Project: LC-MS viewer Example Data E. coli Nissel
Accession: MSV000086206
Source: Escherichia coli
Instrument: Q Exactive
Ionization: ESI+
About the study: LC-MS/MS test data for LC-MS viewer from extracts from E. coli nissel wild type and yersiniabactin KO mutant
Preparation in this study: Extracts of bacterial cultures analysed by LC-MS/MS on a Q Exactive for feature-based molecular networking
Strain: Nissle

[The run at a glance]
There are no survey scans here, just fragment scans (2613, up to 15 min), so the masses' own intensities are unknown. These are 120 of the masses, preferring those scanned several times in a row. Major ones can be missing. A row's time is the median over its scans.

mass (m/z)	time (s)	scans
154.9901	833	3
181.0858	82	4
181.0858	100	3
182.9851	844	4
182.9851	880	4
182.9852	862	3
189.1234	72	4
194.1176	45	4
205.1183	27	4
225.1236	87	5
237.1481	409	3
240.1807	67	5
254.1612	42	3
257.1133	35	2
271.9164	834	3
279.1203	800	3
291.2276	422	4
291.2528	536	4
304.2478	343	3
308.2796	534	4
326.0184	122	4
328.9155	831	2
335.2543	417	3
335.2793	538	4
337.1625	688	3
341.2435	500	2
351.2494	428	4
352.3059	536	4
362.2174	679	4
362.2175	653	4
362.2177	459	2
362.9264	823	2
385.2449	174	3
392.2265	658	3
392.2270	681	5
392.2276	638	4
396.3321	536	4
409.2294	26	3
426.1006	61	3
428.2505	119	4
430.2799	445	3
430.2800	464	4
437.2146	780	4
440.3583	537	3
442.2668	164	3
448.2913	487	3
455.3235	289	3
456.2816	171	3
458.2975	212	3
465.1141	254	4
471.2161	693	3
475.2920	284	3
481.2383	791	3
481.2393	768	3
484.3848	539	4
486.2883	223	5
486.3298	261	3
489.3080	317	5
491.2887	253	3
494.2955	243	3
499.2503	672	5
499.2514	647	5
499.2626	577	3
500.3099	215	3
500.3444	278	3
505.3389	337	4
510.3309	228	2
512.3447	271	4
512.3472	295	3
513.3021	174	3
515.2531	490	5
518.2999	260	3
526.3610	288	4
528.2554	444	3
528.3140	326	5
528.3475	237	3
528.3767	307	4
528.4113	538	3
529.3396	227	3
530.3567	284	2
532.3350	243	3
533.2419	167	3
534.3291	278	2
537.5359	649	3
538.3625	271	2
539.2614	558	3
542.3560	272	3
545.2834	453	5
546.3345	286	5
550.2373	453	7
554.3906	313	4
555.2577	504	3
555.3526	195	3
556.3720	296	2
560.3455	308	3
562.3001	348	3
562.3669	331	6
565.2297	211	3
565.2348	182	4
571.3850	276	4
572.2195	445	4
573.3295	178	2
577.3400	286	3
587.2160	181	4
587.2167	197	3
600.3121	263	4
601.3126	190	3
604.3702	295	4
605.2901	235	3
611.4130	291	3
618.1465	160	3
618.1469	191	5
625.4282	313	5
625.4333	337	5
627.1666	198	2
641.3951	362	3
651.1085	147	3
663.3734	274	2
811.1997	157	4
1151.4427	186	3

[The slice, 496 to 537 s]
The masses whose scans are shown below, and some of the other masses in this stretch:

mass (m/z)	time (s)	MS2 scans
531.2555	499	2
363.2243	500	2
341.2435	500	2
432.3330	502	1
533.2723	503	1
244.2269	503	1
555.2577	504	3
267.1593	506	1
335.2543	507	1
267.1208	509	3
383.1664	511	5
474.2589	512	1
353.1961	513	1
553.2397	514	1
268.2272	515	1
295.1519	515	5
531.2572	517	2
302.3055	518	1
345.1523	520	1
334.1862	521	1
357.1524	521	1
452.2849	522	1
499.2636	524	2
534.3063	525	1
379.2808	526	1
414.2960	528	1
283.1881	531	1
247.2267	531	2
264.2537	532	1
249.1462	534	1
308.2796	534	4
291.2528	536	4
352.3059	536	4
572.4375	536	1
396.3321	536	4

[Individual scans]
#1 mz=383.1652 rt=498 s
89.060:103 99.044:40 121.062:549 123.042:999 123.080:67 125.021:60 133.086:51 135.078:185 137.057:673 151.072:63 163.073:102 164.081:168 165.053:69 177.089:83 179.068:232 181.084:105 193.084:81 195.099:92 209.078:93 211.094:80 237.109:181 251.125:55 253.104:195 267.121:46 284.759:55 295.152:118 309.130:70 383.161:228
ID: By mass alone: 133.086 C6H13O3+, 123.080 C8H11O+, 89.060 C4H9O2+. No formula scored well. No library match.

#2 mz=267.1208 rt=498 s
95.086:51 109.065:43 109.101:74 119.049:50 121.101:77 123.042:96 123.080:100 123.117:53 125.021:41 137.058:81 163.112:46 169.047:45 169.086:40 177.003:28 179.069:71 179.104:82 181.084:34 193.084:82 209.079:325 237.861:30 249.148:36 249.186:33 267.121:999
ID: Ion C12H20NaO5+, likely [M+Na]+ of C12H20O5; structure open. Estimated probability 0.83.
Peak formulas, by exact mass: 267.121 C12H20NaO5+ (precursor); 209.079 C9H14NaO4+ (C3H6O lost); 193.084 C9H14NaO3+ (C3H6O2 lost); 181.084 C8H14NaO3+ (C4H6O2 lost); 179.104 C9H16NaO2+ (C3H4O3 lost); 179.069 C8H12NaO3+ (C4H8O2 lost); 169.086 C9H13O3+ (C3H7NaO2 lost); 169.047 C6H10NaO4+ (C6H10O lost); 163.112 C11H15O+; 137.058 C6H10NaO2+ (C6H10O3 lost); 125.021 C4H6NaO3+ (C8H14O2 lost); 123.117 C9H15+ (C3H5NaO5 lost); 123.080 C8H11O+ (C4H9NaO4 lost); 123.042 C5H8NaO2+ (C7H12O3 lost); 121.101 C9H13+ (C3H7NaO5 lost); 119.049 C8H7O+; 109.101 C8H13+ (C4H7NaO5 lost); 109.065 C7H9O+ (C5H11NaO4 lost); 95.086 C7H11+ (C5H9NaO5 lost)

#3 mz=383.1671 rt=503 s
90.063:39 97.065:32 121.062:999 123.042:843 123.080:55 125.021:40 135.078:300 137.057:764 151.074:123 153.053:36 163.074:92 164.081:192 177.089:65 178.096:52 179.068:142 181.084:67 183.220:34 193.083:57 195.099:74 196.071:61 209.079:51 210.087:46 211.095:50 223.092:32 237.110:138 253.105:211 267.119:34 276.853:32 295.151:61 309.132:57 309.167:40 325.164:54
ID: Ion C17H28NaO8+, likely [M+Na]+ of C17H28O8; structure open. Estimated probability 0.82.
Peak formulas, by exact mass: 325.164 C17H25O6+; 309.167 C15H26NaO5+ (C2H2O3 lost); 253.105 C11H18NaO5+ (C6H10O3 lost); 237.110 C11H18NaO4+ (C6H10O4 lost); 211.095 C9H16NaO4+ (C8H12O4 lost); 209.079 C9H14NaO4+ (C8H14O4 lost); 195.099 C9H16NaO3+ (C8H12O5 lost); 193.083 C9H14NaO3+ (C8H14O5 lost); 181.084 C8H14NaO3+; 179.068 C8H12NaO3+; 177.089 C9H14NaO2+; 163.074 C8H12NaO2+; 151.074 C7H12NaO2+; 137.057 C6H10NaO2+; 135.078 C7H12NaO+; 125.021 C4H6NaO3+; 123.080 C8H11O+; 123.042 C5H8NaO2+; 121.062 C6H10NaO+

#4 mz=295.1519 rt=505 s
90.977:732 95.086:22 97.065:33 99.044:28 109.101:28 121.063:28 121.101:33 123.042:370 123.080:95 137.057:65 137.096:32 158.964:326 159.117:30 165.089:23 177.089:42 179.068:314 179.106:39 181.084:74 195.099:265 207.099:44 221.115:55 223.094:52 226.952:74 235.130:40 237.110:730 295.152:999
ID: Ion formula probably C14H24NaO5+. Estimated probability 0.58.
Peak formulas, by exact mass: 295.152 C14H24NaO5+ (precursor); 237.110 C11H18NaO4+ (C3H6O lost); 235.130 C12H20NaO3+ (C2H4O2 lost); 223.094 C10H16NaO4+ (C4H8O lost); 221.115 C11H18NaO3+ (C3H6O2 lost); 207.099 C10H16NaO3+ (C4H8O2 lost); 195.099 C9H16NaO3+ (C5H8O2 lost); 181.084 C8H14NaO3+ (C6H10O2 lost); 179.068 C8H12NaO3+ (C6H12O2 lost); 177.089 C9H14NaO2+ (C5H10O3 lost); 159.117 C12H15+; 137.096 C9H13O+ (C5H11NaO4 lost); 137.057 C6H10NaO2+ (C8H14O3 lost); 123.080 C8H11O+ (C6H13NaO4 lost); 123.042 C5H8NaO2+ (C9H16O3 lost); 121.101 C9H13+ (C5H11NaO5 lost); 97.065 C6H9O+ (C8H15NaO4 lost)

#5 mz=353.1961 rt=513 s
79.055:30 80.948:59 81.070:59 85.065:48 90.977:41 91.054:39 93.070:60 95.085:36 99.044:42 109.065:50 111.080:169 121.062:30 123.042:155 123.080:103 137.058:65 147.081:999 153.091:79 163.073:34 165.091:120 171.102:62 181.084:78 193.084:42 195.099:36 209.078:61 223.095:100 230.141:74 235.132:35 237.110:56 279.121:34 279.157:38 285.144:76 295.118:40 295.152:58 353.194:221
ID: By mass alone: 171.102 C9H15O3+, 165.091 C10H13O2+, 153.091 C9H13O2+, 123.080 C8H11O+, 111.080 C7H11O+, 93.070 C7H9+, 81.070 C6H9+. Tentative formulas, best first: C19H29O6+, score 0.32. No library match.

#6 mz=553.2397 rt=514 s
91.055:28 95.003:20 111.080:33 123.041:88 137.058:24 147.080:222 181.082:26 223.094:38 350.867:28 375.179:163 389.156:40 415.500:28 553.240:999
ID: By mass alone: 111.080 C7H11O+, 91.055 C7H7+. Tentative formulas, best first: C29H38NaO9+, score 0.11. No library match.

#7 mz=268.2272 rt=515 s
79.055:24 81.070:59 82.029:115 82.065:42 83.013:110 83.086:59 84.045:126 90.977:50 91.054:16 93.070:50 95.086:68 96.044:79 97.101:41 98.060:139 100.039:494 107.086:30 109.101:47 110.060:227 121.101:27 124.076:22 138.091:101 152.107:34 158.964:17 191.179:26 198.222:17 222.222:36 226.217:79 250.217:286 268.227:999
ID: Composition C16H30NO2+; not identified further. Estimated probability 1.00.
Peak formulas, by exact mass: 268.227 C16H30NO2+ (precursor); 250.217 C16H28NO+ (H2O lost); 226.217 C14H28NO+ (C2H2O lost); 222.222 C15H28N+ (CH2O2 lost); 191.179 C14H23+ (C2H7NO2 lost); 152.107 C9H14NO+ (C7H16O lost); 138.091 C8H12NO+ (C8H18O lost); 124.076 C7H10NO+ (C9H20O lost); 121.101 C9H13+ (C7H17NO2 lost); 110.060 C6H8NO+ (C10H22O lost); 109.101 C8H13+ (C8H17NO2 lost); 107.086 C8H11+ (C8H19NO2 lost); 100.039 C4H6NO2+ (C12H24 lost); 98.060 C5H8NO+ (C11H22O lost); 97.101 C7H13+ (C9H17NO2 lost); 96.044 C5H6NO+ (C11H24O lost); 95.086 C7H11+ (C9H19NO2 lost); 93.070 C7H9+ (C9H21NO2 lost); 84.045 C4H6NO+ (C12H24O lost); 83.086 C6H11+ (C10H19NO2 lost); 83.013 C4H3O2+ (C12H27N lost); 82.065 C5H8N+ (C11H22O2 lost); 82.029 C4H4NO+ (C12H26O lost); 81.070 C6H9+ (C10H21NO2 lost); 79.055 C6H7+ (C10H23NO2 lost)

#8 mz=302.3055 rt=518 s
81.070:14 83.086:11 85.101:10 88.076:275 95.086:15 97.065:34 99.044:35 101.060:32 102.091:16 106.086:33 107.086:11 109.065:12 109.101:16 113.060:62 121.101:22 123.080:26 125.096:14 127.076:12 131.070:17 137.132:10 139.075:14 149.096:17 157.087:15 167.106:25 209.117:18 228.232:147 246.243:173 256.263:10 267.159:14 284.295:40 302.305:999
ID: Composition C18H40NO2+; not identified further. Estimated probability 1.00.
Peak formulas, by exact mass: 302.305 C18H40NO2+ (precursor); 284.295 C18H38NO+ (H2O lost); 246.243 C14H32NO2+ (C4H8 lost); 228.232 C14H30NO+ (C4H10O lost); 125.096 C8H13O+; 121.101 C9H13+; 109.101 C8H13+; 101.060 C5H9O2+; 97.065 C6H9O+; 95.086 C7H11+; 81.070 C6H9+

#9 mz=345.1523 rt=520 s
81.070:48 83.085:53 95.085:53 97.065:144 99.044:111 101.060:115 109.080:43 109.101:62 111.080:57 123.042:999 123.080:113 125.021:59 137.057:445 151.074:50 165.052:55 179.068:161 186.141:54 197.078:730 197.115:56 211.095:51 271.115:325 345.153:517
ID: Ion C14H26NaO8+, likely [M+Na]+ of C14H26O8; structure open. Estimated probability 0.75.
Peak formulas, by exact mass: 345.153 C14H26NaO8+ (precursor); 271.115 C11H20NaO6+ (C3H6O2 lost); 211.095 C9H16NaO4+ (C5H10O4 lost); 197.115 C9H18NaO3+ (C5H8O5 lost); 197.078 C8H14NaO4+ (C6H12O4 lost); 179.068 C8H12NaO3+ (C6H14O5 lost); 165.052 C7H10NaO3+ (C7H16O5 lost); 151.074 C7H12NaO2+ (C7H14O6 lost); 137.057 C6H10NaO2+; 125.021 C4H6NaO3+; 123.080 C8H11O+; 123.042 C5H8NaO2+; 111.080 C7H11O+; 109.101 C8H13+; 101.060 C5H9O2+; 99.044 C5H7O2+; 97.065 C6H9O+; 95.085 C7H11+; 83.085 C6H11+; 81.070 C6H9+

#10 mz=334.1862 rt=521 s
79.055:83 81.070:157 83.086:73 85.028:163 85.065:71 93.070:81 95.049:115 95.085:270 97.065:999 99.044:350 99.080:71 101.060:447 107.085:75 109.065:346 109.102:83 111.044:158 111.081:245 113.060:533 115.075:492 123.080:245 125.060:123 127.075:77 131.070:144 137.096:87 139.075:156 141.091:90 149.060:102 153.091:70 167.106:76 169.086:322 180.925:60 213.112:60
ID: Ion C15H28NO7+, likely [M+NH4]+ of C15H24O7; structure open. Estimated probability 0.92.
Peak formulas, by exact mass: 213.112 C11H17O4+ (C4H11NO3 lost); 169.086 C9H13O3+ (C6H15NO4 lost); 167.106 C10H15O2+ (C5H13NO5 lost); 153.091 C9H13O2+ (C6H15NO5 lost); 149.060 C9H9O2+; 141.091 C8H13O2+ (C7H15NO5 lost); 139.075 C8H11O2+ (C7H17NO5 lost); 137.096 C9H13O+ (C6H15NO6 lost); 131.070 C6H11O3+; 127.075 C7H11O2+; 125.060 C7H9O2+; 123.080 C8H11O+; 115.075 C6H11O2+; 113.060 C6H9O2+; 111.081 C7H11O+; 111.044 C6H7O2+; 109.102 C8H13+; 109.065 C7H9O+; 107.085 C8H11+; 101.060 C5H9O2+; 99.080 C6H11O+; 99.044 C5H7O2+; 97.065 C6H9O+; 95.085 C7H11+; 95.049 C6H7O+; 93.070 C7H9+; 85.065 C5H9O+; 85.028 C4H5O2+; 83.086 C6H11+; 81.070 C6H9+; 79.055 C6H7+

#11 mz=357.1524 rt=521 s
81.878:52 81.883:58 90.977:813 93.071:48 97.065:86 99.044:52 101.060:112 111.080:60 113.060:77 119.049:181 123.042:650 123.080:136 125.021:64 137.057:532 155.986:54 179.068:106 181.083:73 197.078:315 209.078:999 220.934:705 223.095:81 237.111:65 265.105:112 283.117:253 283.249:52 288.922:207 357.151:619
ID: Ion formula probably C15H26NaO8+. Estimated probability 0.65.
Peak formulas, by exact mass: 357.151 C15H26NaO8+ (precursor); 265.105 C12H18NaO5+ (C3H8O3 lost); 223.095 C10H16NaO4+ (C5H10O4 lost); 209.078 C9H14NaO4+ (C6H12O4 lost); 197.078 C8H14NaO4+ (C7H12O4 lost); 181.083 C8H14NaO3+ (C7H12O5 lost); 179.068 C8H12NaO3+ (C7H14O5 lost); 137.057 C6H10NaO2+; 125.021 C4H6NaO3+; 123.080 C8H11O+; 123.042 C5H8NaO2+; 119.049 C8H7O+; 113.060 C6H9O2+; 111.080 C7H11O+; 101.060 C5H9O2+; 99.044 C5H7O2+; 97.065 C6H9O+

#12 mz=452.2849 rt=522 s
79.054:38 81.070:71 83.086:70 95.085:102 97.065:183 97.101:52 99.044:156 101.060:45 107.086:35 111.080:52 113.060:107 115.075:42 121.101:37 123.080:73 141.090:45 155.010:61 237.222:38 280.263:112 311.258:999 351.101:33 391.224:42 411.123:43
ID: Tentative formulas, best first: C21H42NO9+, score 0.51. Top candidate: [M+NH4]+ of C21H38O9. Under C21H42NO9+: fragment formulas: 311.258 C19H35O3+, 280.263 C18H34NO+, 141.090 C8H13O2+, 123.080 C8H11O+, 115.075 C6H11O2+, 113.060 C6H9O2+, 111.080 C7H11O+, 101.060 C5H9O2+, 99.044 C5H7O2+, 97.101 C7H13+, 97.065 C6H9O+, 95.085 C7H11+, 83.086 C6H11+, 81.070 C6H9+. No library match.

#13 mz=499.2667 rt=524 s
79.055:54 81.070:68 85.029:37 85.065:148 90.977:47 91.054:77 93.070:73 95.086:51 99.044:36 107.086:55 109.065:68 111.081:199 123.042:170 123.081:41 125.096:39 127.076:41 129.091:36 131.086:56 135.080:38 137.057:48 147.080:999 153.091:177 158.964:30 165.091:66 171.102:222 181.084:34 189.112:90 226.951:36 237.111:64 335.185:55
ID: By mass alone: 171.102 C9H15O3+, 165.091 C10H13O2+, 153.091 C9H13O2+, 131.086 C10H11+, 111.081 C7H11O+, 109.065 C7H9O+, 107.086 C8H11+, 95.086 C7H11+, 93.070 C7H9+, 91.054 C7H7+, 85.065 C5H9O+, 81.070 C6H9+, 79.055 C6H7+. Tentative formulas, best first: C27H40NaO7+, score 0.10. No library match.

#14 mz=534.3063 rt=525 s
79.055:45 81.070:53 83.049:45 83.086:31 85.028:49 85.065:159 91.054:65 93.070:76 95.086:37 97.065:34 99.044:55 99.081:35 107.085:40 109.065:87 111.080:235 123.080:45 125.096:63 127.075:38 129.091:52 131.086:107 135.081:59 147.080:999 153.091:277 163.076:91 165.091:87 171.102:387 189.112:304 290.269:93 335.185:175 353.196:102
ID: Ion C29H44NO8+, likely [M+NH4]+ of C29H40O8; structure open. Estimated probability 0.99.
Peak formulas, by exact mass: 353.196 C19H29O6+ (C10H15NO2 lost); 335.185 C19H27O5+ (C10H17NO3 lost); 290.269 C16H36NO3+; 189.112 C9H17O4+; 171.102 C9H15O3+; 165.091 C10H13O2+; 163.076 C10H11O2+; 153.091 C9H13O2+; 147.080 C10H11O+; 135.081 C9H11O+; 131.086 C10H11+; 129.091 C7H13O2+; 125.096 C8H13O+; 123.080 C8H11O+; 111.080 C7H11O+; 109.065 C7H9O+; 107.085 C8H11+; 99.044 C5H7O2+; 93.070 C7H9+; 91.054 C7H7+; 85.065 C5H9O+; 85.028 C4H5O2+; 83.049 C5H7O+; 81.070 C6H9+; 79.055 C6H7+

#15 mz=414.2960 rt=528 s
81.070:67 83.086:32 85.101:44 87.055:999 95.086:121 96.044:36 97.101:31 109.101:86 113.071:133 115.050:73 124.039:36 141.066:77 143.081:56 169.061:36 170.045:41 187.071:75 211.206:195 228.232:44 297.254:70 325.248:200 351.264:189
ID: Ion C21H40N3O5+, likely [M+H]+ of C21H39N3O5; structure open. Estimated probability 0.82. Likely class: Carboxylic acids and derivatives.
Peak formulas, by exact mass: 351.264 C20H35N2O3+ (CH5NO2 lost); 325.248 C18H33N2O3+ (C3H7NO2 lost); 297.254 C17H33N2O2+ (C4H7NO3 lost); 228.232 C14H30NO+ (C7H10N2O4 lost); 211.206 C14H27O+; 187.071 C7H11N2O4+; 170.045 C7H8NO4+; 143.081 C6H11N2O2+; 141.066 C6H9N2O2+; 115.050 C4H7N2O2+; 113.071 C5H9N2O+; 109.101 C8H13+; 95.086 C7H11+; 87.055 C3H7N2O+; 85.101 C6H13+; 81.070 C6H9+

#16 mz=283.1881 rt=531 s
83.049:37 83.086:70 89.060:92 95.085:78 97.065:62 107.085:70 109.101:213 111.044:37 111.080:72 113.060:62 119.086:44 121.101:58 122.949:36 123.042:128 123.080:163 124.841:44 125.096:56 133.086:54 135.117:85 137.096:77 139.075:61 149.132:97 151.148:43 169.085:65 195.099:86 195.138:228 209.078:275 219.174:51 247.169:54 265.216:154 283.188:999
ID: Ion formula probably C14H28NaO4+. This spectrum alone may not be enough to confirm it. Estimated probability 0.74.
Peak formulas, by exact mass: 283.188 C14H28NaO4+ (precursor); 195.138 C12H19O2+; 195.099 C9H16NaO3+ (C5H12O lost); 151.148 C11H19+; 149.132 C11H17+; 139.075 C8H11O2+; 137.096 C9H13O+; 135.117 C10H15+; 125.096 C8H13O+; 123.080 C8H11O+; 123.042 C5H8NaO2+ (C9H20O2 lost); 121.101 C9H13+; 119.086 C9H11+; 113.060 C6H9O2+; 111.080 C7H11O+; 111.044 C6H7O2+; 109.101 C8H13+; 107.085 C8H11+; 97.065 C6H9O+; 95.085 C7H11+; 83.086 C6H11+; 83.049 C5H7O+

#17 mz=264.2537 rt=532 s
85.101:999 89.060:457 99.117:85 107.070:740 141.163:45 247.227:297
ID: Ion C14H34NO3+, likely [M+NH4]+ of C14H30O3; structure open. Estimated probability 0.98. Likely class: Organooxygen compounds.
Peak formulas, by exact mass: 247.227 C14H31O3+ (NH3 lost); 141.163 C10H21+; 107.070 C4H11O3+ (C10H23N lost); 99.117 C7H15+; 85.101 C6H13+
Ranked candidates for C14H30O3 [M+NH4]+: 2-(2-decoxyethoxy)ethanol, CCCCCCCCCCOCCOCCO 30%; 2-[2-(8-methylnonoxy)ethoxy]ethanol, CC(C)CCCCCCCOCCOCCO 7%; none of these 63%

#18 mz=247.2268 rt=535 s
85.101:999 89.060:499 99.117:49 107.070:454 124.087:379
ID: Elutes with scan 17, and the two masses fit one molecule, C14H30O3, as [M+NH4]+ there and [M+H]+ here. [M+H]+ of C14H30O3; a weak lead is 2-(2-decoxyethoxy)ethanol, CCCCCCCCCCOCCOCCO or something close to it. Estimated probability 0.61. Likely class: Organooxygen compounds.
Peak formulas, by exact mass: 107.070 C4H11O3+ (C10H20 lost); 99.117 C7H15+ (C7H16O3 lost); 85.101 C6H13+ (C8H18O3 lost)

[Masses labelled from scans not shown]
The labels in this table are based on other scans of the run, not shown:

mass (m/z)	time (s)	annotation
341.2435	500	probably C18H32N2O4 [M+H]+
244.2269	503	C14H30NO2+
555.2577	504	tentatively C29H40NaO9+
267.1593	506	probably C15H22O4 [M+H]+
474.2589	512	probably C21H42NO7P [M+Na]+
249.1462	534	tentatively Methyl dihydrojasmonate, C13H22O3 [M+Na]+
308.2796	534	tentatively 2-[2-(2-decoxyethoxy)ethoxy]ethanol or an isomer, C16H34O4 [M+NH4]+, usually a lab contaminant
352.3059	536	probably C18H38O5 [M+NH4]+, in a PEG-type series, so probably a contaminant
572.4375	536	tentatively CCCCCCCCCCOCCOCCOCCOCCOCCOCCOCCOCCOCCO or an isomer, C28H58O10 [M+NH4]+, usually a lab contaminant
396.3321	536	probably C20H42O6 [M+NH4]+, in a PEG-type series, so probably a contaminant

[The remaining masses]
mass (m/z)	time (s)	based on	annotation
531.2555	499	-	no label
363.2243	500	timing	probably [M+Na]+ of the molecule that gives 341.2435 (C18H32N2O4)
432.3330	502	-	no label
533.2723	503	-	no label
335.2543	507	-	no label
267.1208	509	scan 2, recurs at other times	probably C12H20O5 [M+Na]+ (perhaps background, or a peak's tail)
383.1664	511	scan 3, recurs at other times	probably C17H28O8 [M+Na]+ (perhaps background, or a peak's tail)
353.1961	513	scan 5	no label
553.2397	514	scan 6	no label
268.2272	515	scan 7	C16H30NO2+
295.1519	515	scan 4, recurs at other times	tentatively C14H24NaO5+ (perhaps background, or a peak's tail)
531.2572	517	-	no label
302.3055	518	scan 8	C18H40NO2+
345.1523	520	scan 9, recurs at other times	probably C14H26O8 [M+Na]+ (perhaps background, or a peak's tail)
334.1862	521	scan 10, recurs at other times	probably C15H24O7 [M+NH4]+ (perhaps background, or a peak's tail)
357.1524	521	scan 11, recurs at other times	tentatively C15H26NaO8+ (perhaps background, or a peak's tail)
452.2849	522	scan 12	no label
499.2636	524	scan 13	no label
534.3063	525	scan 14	probably C29H40O8 [M+NH4]+
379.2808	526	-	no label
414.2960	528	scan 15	probably C21H39N3O5 [M+H]+
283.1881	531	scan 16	tentatively C14H28NaO4+
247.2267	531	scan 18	tentatively 2-(2-decoxyethoxy)ethanol or an isomer, C14H30O3 [M+H]+, usually a lab contaminant
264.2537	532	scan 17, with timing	probably [M+NH4]+ of the molecule that gives 247.2267 (tentatively 2-(2-decoxyethoxy)ethanol or an isomer), usually a lab contaminant
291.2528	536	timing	probably [M+H]+ of the molecule that gives 308.2796 (tentatively 2-[2-(2-decoxyethoxy)ethoxy]ethanol or an isomer), usually a lab contaminant

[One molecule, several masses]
- At 500 s, 2 masses probably come from one molecule, C18H32N2O4: 341.2435 [M+H]+ and 363.2243 [M+Na]+.
- At 531 s, 2 masses probably come from one molecule, tentatively 2-(2-decoxyethoxy)ethanol or an isomer (C14H30O3), usually a lab contaminant: 247.2267 [M+H]+ and 264.2537 [M+NH4]+.
- At 534 s, 2 masses probably come from one molecule, tentatively 2-[2-(2-decoxyethoxy)ethoxy]ethanol or an isomer (C16H34O4), usually a lab contaminant: 308.2796 [M+NH4]+ and 291.2528 [M+H]+.